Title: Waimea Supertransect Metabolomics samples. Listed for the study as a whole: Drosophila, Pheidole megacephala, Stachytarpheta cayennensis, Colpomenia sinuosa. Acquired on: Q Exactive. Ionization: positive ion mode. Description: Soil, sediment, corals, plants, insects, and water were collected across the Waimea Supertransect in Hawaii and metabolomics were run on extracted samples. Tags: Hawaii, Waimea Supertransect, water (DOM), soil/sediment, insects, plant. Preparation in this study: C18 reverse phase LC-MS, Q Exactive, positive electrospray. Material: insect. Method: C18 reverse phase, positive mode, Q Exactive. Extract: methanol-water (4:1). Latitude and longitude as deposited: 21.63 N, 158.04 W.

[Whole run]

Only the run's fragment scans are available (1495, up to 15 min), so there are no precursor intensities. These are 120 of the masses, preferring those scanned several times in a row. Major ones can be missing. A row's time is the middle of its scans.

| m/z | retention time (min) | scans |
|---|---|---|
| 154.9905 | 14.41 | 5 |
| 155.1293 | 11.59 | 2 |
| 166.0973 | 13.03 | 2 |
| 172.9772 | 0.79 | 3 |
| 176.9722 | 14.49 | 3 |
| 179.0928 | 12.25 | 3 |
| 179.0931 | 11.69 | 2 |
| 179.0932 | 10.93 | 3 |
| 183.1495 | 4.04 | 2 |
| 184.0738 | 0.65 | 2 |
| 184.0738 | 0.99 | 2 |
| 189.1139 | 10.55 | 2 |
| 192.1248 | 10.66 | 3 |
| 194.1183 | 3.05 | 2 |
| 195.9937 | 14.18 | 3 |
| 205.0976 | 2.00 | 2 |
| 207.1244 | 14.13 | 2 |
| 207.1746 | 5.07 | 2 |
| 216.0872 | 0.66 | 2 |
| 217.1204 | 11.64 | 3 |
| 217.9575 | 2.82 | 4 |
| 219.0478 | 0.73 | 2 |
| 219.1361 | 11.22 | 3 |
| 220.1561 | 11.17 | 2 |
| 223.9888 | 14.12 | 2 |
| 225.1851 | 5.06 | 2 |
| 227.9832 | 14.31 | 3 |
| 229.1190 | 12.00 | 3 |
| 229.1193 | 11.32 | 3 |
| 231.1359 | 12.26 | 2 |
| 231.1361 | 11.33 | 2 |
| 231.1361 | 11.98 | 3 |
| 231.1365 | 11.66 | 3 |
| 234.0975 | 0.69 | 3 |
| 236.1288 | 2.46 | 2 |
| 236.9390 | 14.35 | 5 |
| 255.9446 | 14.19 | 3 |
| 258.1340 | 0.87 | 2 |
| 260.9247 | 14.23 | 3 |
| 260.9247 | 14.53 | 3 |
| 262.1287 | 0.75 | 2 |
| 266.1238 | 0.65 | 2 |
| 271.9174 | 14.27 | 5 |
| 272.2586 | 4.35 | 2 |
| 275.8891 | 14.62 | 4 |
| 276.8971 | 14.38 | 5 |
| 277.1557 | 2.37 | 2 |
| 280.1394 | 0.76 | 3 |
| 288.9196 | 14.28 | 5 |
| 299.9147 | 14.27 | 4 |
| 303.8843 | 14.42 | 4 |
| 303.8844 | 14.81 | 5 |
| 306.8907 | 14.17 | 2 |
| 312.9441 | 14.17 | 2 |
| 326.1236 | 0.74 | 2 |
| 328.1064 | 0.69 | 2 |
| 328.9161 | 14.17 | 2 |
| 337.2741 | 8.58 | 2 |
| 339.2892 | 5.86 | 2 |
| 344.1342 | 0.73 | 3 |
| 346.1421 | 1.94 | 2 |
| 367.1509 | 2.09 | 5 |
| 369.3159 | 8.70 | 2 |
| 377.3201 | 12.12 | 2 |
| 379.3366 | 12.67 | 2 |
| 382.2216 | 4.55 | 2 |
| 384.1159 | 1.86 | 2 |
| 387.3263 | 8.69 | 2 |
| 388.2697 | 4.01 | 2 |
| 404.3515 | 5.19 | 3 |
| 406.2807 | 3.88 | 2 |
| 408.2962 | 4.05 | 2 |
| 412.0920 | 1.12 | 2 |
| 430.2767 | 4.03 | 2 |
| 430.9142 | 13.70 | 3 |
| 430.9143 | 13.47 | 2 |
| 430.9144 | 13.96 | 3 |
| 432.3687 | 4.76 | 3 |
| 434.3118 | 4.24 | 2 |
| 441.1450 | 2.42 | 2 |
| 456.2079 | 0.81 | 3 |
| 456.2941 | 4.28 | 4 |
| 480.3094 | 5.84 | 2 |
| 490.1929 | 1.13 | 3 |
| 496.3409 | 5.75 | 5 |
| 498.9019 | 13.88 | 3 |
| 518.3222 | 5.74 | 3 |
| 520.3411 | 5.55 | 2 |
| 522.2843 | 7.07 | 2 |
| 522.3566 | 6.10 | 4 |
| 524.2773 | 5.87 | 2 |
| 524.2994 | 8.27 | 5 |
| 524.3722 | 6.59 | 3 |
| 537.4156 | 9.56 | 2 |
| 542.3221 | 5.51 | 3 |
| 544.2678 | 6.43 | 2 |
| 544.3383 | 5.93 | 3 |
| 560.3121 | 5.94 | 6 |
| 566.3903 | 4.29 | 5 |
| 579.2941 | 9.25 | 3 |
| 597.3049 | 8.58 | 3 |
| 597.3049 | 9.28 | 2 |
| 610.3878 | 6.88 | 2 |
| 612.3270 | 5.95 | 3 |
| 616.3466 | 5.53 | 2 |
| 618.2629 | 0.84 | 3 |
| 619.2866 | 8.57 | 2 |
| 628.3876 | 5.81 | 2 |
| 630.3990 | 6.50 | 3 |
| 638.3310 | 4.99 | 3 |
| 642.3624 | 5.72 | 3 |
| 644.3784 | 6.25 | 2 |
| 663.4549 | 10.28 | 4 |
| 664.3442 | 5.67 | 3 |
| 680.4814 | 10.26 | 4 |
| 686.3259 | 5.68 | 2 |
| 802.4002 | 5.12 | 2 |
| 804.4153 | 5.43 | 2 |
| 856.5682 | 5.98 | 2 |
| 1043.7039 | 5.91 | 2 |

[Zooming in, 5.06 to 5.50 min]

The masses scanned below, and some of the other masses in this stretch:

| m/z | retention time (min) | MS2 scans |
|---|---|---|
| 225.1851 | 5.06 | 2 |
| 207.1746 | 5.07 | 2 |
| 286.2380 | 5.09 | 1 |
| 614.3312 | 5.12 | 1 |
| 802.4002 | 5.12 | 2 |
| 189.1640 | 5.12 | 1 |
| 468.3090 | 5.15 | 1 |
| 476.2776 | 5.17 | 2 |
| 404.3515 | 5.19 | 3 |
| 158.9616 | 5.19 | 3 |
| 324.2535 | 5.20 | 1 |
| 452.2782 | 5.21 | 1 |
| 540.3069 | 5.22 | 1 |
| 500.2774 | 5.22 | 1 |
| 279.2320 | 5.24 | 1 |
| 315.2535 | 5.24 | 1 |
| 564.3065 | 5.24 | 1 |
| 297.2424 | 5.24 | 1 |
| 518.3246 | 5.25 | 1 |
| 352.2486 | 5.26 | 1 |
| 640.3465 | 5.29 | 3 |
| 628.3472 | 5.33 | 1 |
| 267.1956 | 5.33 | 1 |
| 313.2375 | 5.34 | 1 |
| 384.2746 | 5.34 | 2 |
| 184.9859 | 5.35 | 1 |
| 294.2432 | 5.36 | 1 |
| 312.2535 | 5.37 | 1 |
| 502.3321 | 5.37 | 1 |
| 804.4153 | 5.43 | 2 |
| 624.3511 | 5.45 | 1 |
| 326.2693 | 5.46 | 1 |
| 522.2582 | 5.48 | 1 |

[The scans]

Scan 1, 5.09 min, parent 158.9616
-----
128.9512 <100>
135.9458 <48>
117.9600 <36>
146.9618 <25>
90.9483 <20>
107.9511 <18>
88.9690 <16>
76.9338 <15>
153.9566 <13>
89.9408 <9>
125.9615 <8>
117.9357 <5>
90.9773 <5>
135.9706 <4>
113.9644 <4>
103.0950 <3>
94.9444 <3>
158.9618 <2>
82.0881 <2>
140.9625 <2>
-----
Likely salt cluster ion. Confidence 0.80.

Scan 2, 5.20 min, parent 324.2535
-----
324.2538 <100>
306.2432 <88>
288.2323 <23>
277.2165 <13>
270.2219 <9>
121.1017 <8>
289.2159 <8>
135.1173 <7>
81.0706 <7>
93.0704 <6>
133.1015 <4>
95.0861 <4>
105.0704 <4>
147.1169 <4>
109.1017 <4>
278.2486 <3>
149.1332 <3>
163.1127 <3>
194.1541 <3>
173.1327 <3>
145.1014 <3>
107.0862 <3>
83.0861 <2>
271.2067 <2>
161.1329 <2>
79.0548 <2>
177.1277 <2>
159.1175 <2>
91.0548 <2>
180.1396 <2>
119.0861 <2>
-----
Composition C19H34NO3+; not identified further. Confidence 0.98.
Peak assignments: 324.2538: C19H34NO3+ (precursor); 306.2432: C19H32NO2+; 277.2165: C18H29O2+; 270.2219: C19H28N+; 147.1169: C11H15+; 135.1173: C10H15+; 133.1015: C10H13+; 121.1017: C9H13+; 109.1017: C8H13+; 105.0704: C8H9+; 95.0861: C7H11+; 93.0704: C7H9+; 81.0706: C6H9+

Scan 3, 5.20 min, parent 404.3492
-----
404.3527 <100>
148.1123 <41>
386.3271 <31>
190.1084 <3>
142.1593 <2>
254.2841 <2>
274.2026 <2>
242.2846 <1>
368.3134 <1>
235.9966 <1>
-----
Fragments with one fitting formula: 148.1123 C10H14N+, 142.1593 C9H20N+.

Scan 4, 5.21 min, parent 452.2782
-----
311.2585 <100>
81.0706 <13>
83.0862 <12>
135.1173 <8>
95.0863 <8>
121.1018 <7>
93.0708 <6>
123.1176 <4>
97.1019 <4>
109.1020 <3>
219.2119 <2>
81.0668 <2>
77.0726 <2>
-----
lysophosphatidylethanolamine; LPE 16:1; C21H42NO7P; [M+H]+.
Peak assignments: 311.2585: C19H35O3+; 135.1173: C10H15+; 123.1176: C9H15+; 121.1018: C9H13+; 95.0863: C7H11+; 93.0708: C7H9+; 83.0862: C6H11+; 81.0706: C6H9+

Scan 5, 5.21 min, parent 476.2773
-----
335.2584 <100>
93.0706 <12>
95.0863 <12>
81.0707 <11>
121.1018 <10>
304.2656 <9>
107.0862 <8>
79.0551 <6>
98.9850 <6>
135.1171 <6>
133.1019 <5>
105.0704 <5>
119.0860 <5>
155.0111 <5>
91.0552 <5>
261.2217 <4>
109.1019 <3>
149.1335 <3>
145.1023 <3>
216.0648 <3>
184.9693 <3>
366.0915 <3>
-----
Lipid: LPE 18:3 (C23H42NO7P, [M+H]+).
Peak assignments: 335.2584: C21H35O3+; 304.2656: C20H34NO+; 155.0111: C3H8O5P+; 135.1171: C10H15+; 133.1019: C10H13+; 121.1018: C9H13+; 119.0860: C9H11+; 107.0862: C8H11+; 105.0704: C8H9+; 98.9850: H4O4P+; 95.0863: C7H11+; 93.0706: C7H9+; 91.0552: C7H7+; 81.0707: C6H9+; 79.0551: C6H7+

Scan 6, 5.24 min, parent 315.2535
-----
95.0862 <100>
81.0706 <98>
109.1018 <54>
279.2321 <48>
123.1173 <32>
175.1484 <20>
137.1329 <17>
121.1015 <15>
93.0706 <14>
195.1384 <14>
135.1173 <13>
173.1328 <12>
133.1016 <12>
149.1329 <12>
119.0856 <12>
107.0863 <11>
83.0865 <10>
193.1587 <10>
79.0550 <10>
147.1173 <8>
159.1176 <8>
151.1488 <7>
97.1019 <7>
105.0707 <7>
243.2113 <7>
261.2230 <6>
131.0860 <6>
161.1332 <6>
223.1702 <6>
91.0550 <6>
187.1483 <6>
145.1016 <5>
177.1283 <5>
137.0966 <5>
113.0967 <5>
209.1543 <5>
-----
Likely formula C18H34O4 ([M+H]+, ion C18H35O4+). Confidence 0.80.
Ranked candidates for C18H34O4 [M+H]+: 18-hydroxy-(9,10)-epoxy-octadecanoate, O=C(O)CCCCCCCC1OC1CCCCCCCCO (10%); none of these (90%)
Peak assignments: 279.2321: C18H31O2+; 261.2230: C18H29O+; 243.2113: C18H27+; 173.1328: C13H17+; 161.1332: C12H17+; 159.1176: C12H15+; 151.1488: C11H19+; 149.1329: C11H17+; 147.1173: C11H15+; 145.1016: C11H13+; 137.1329: C10H17+; 137.0966: C9H13O+; 135.1173: C10H15+; 133.1016: C10H13+; 131.0860: C10H11+; 123.1173: C9H15+; 121.1015: C9H13+; 119.0856: C9H11+; 113.0967: C7H13O+; 109.1018: C8H13+; 107.0863: C8H11+; 105.0707: C8H9+; 97.1019: C7H13+; 95.0862: C7H11+; 93.0706: C7H9+; 91.0550: C7H7+; 83.0865: C6H11+; 81.0706: C6H9+; 79.0550: C6H7+

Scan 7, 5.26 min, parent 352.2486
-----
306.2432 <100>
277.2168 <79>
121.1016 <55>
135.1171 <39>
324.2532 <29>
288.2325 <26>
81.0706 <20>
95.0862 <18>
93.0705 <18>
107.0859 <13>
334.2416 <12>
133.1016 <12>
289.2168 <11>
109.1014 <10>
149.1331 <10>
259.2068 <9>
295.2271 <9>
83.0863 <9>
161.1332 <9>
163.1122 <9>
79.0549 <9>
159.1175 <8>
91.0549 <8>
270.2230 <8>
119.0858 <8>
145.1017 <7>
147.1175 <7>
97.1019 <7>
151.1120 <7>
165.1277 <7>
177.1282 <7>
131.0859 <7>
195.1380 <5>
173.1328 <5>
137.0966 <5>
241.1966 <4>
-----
Composition C20H34NO4+; not identified further. Confidence 0.98.
Peak assignments: 306.2432: C19H32NO2+; 295.2271: C18H31O3+; 289.2168: C19H29O2+; 288.2325: C19H30NO+; 277.2168: C18H29O2+; 270.2230: C19H28N+; 259.2068: C18H27O+; 241.1966: C18H25+; 195.1380: C12H19O2+; 177.1282: C12H17O+; 173.1328: C13H17+; 165.1277: C11H17O+; 163.1122: C11H15O+; 161.1332: C12H17+; 159.1175: C12H15+; 151.1120: C10H15O+; 149.1331: C11H17+; 147.1175: C11H15+; 145.1017: C11H13+; 137.0966: C9H13O+; 135.1171: C10H15+; 133.1016: C10H13+; 131.0859: C10H11+; 121.1016: C9H13+; 119.0858: C9H11+; 109.1014: C8H13+; 107.0859: C8H11+; 97.1019: C7H13+; 95.0862: C7H11+; 93.0705: C7H9+; 91.0549: C7H7+; 83.0863: C6H11+; 81.0706: C6H9+; 79.0549: C6H7+

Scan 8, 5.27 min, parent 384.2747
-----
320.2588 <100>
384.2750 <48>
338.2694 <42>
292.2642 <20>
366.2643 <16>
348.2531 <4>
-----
Composition C21H38NO5+; not identified further. Confidence 0.94. Class: Carboxylic acids and derivatives.
Peak assignments: 384.2750: C21H38NO5+ (precursor); 366.2643: C21H36NO4+; 338.2694: C20H36NO3+; 320.2588: C20H34NO2+; 292.2642: C19H34NO+

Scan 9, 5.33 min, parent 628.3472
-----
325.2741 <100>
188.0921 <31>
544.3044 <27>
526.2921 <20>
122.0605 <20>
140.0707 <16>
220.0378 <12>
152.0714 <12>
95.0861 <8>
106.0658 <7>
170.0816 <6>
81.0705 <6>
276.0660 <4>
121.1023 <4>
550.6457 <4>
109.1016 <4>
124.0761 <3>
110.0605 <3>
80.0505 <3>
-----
Likely formula C28H54NO12P ([M+H]+, ion C28H55NO12P+). Confidence 0.84. Class: Glycerophospholipids.
Peak assignments: 544.3044: C27H47NO8P+; 325.2741: C20H37O3+; 276.0660: C17H10NO3+; 220.0378: C7H11NO5P+; 188.0921: C8H14NO4+; 170.0816: C8H12NO3+; 152.0714: C8H10NO2+; 140.0707: C7H10NO2+; 122.0605: C7H8NO+; 121.1023: C9H13+; 106.0658: C7H8N+; 95.0861: C7H11+; 81.0705: C6H9+

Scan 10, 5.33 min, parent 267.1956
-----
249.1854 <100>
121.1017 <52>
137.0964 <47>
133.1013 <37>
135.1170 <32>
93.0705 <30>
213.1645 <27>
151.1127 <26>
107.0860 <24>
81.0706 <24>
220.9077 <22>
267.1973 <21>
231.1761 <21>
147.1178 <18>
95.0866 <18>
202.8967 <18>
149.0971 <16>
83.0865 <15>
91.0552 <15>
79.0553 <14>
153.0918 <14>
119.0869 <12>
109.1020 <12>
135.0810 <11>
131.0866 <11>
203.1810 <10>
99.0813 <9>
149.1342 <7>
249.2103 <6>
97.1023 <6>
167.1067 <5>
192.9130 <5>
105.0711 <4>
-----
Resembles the [M+H-2H2O]+ spectrum of FA 18:2;O3 (m/z 293.2111); the precursor differs by -C2H2. Ion formula C16H27O3+. The scaffold is a hypothesis.
Peak assignments: 267.1973: C16H27O3+ (precursor); 249.1854: C16H25O2+; 231.1761: C16H23O+; 213.1645: C16H21+; 203.1810: C15H23+; 151.1127: C10H15O+; 149.1342: C11H17+; 149.0971: C10H13O+; 147.1178: C11H15+; 137.0964: C9H13O+; 135.1170: C10H15+; 135.0810: C9H11O+; 133.1013: C10H13+; 131.0866: C10H11+; 121.1017: C9H13+; 119.0869: C9H11+; 109.1020: C8H13+; 107.0860: C8H11+; 105.0711: C8H9+; 99.0813: C6H11O+; 97.1023: C7H13+; 95.0866: C7H11+; 93.0705: C7H9+; 91.0552: C7H7+; 83.0865: C6H11+; 81.0706: C6H9+; 79.0553: C6H7+

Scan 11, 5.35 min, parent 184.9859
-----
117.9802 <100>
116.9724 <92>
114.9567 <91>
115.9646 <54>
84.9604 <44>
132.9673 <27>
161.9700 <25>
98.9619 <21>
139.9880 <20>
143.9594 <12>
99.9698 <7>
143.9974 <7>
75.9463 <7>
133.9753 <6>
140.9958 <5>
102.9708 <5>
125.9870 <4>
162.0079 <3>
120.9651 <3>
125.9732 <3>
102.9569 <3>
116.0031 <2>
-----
Likely inorganic or metal-containing ion. Confidence 0.80.

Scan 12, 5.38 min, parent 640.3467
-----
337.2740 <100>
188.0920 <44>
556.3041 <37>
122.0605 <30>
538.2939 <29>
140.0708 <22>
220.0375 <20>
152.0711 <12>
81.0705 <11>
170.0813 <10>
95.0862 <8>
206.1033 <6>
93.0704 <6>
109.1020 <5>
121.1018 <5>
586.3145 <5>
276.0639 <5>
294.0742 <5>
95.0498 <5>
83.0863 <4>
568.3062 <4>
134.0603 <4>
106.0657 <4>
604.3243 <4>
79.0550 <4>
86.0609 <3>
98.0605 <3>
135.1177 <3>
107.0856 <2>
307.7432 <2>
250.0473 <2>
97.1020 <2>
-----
Likely formula C29H54NO12P ([M+H]+, ion C29H55NO12P+). Confidence 0.93.
Ranked candidates for C29H54NO12P [M+H]+: CCCCCC=CCC=CCCCCCCCC(=O)OCC(O)COP(=O)(O)OCCNCC1(O)OCC(O)C(O)C1O (39%); CCCCCC=CCC=CCCCCCCCC(=O)OC(CO)COP(=O)(O)OCCNCC1(O)OCC(O)C(O)C1O (27%); Hexosyl LPE 18:2, CCCCCC=CCC=CCCCCCCCC(=O)OC(CO)COP(=O)(O)OCCNC1OC(CO)C(O)C(O)C1O (6%); none of these (28%)
Peak assignments: 568.3062: C29H47NO8P+; 538.2939: C28H45NO7P+; 337.2740: C21H37O3+; 294.0742: C10H17NO7P+; 276.0639: C10H15NO6P+; 220.0375: C7H11NO5P+; 206.1033: C8H16NO5+; 188.0920: C8H14NO4+; 170.0813: C8H12NO3+; 152.0711: C8H10NO2+; 140.0708: C7H10NO2+; 122.0605: C7H8NO+; 121.1018: C9H13+; 109.1020: C8H13+; 95.0862: C7H11+; 95.0498: C6H7O+; 93.0704: C7H9+; 83.0863: C6H11+; 81.0705: C6H9+

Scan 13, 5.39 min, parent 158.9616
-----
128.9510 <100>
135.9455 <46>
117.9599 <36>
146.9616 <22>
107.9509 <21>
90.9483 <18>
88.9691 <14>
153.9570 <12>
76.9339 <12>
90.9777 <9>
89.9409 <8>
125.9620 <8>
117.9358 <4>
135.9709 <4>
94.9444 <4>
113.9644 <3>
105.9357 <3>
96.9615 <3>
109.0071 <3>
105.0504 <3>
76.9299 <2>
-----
Likely salt cluster ion. Confidence 0.80.

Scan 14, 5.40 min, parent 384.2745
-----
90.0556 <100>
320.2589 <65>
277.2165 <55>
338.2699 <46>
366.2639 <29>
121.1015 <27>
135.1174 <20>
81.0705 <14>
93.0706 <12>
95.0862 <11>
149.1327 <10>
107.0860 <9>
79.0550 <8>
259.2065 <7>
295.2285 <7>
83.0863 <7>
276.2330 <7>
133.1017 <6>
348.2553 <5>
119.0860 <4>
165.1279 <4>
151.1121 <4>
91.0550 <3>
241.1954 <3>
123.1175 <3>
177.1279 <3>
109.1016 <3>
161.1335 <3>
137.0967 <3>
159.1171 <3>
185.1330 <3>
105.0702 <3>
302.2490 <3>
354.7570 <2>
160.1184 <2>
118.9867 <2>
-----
Likely formula C21H37NO5 ([M+H]+, ion C21H38NO5+). Confidence 0.81.
Peak assignments: 348.2553: C21H34NO3+; 338.2699: C20H36NO3+; 320.2589: C20H34NO2+; 295.2285: C18H31O3+; 277.2165: C18H29O2+; 276.2330: C18H30NO+; 259.2065: C18H27O+; 149.1327: C11H17+; 135.1174: C10H15+; 133.1017: C10H13+; 121.1015: C9H13+; 119.0860: C9H11+; 107.0860: C8H11+; 95.0862: C7H11+; 93.0706: C7H9+; 90.0556: C3H8NO2+; 83.0863: C6H11+; 81.0705: C6H9+; 79.0550: C6H7+

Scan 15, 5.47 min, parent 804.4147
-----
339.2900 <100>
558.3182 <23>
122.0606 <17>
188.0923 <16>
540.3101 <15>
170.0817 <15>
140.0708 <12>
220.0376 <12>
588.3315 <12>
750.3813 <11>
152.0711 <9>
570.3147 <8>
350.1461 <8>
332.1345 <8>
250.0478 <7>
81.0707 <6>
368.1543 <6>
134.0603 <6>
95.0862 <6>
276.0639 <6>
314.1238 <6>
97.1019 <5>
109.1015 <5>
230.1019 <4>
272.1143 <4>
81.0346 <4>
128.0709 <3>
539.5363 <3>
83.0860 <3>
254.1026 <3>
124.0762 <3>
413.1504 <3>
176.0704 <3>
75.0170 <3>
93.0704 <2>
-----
Fragments with one fitting formula: 152.0711 C8H10NO2+, 122.0606 C7H8NO+, 97.1019 C7H13+, 95.0862 C7H11+, 81.0707 C6H9+.

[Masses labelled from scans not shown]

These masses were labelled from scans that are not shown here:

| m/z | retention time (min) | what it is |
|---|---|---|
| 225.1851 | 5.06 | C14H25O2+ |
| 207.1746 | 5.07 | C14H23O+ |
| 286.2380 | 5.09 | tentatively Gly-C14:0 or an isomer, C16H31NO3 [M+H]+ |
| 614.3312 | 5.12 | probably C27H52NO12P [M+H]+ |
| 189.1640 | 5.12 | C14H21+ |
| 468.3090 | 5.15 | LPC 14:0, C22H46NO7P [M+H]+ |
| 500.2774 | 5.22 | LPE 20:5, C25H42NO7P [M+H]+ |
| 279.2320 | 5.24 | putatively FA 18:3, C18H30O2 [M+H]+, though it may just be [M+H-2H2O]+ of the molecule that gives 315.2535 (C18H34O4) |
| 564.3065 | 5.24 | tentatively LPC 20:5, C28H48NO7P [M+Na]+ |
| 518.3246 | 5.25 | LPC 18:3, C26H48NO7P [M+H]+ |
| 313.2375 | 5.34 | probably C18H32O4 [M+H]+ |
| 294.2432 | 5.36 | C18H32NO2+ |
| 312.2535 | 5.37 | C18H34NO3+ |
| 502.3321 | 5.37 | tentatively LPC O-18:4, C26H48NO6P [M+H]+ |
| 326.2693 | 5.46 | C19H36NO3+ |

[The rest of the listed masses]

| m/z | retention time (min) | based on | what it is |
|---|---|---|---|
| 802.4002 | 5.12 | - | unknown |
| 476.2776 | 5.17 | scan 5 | LPE 18:3, C23H42NO7P [M+H]+ |
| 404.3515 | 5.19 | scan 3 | unknown |
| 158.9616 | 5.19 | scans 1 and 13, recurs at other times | probably a salt cluster ion (perhaps background, or a peak's tail) |
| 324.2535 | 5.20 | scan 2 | C19H34NO3+ |
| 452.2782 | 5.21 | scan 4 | LPE 16:1, C21H42NO7P [M+H]+ |
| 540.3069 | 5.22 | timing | probably [M+Na]+ of the molecule that gives 518.3246 (LPC 18:3) |
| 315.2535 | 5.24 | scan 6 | probably C18H34O4 [M+H]+ |
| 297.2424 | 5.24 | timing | probably [M+H-H2O]+ of the molecule that gives 315.2535 (C18H34O4) |
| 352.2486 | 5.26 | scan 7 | C20H34NO4+ |
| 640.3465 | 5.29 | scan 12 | probably C29H54NO12P [M+H]+ |
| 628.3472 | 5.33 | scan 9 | probably C28H54NO12P [M+H]+ |
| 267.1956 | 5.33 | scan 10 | C16H27O3+ |
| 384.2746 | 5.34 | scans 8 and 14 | probably C21H37NO5 [M+H]+ |
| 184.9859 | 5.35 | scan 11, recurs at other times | probably an inorganic or metal-containing ion (perhaps background, or a peak's tail) |
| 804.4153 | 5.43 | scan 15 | unknown |
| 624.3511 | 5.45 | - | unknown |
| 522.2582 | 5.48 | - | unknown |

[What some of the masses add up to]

- At 5.24 min, 2 masses probably come from one molecule, C18H34O4: 315.2535 [M+H]+ and 297.2424 [M+H-H2O]+.
- At 5.25 min, 2 masses probably come from one molecule, LPC 18:3 (C26H48NO7P): 518.3246 [M+H]+ and 540.3069 [M+Na]+.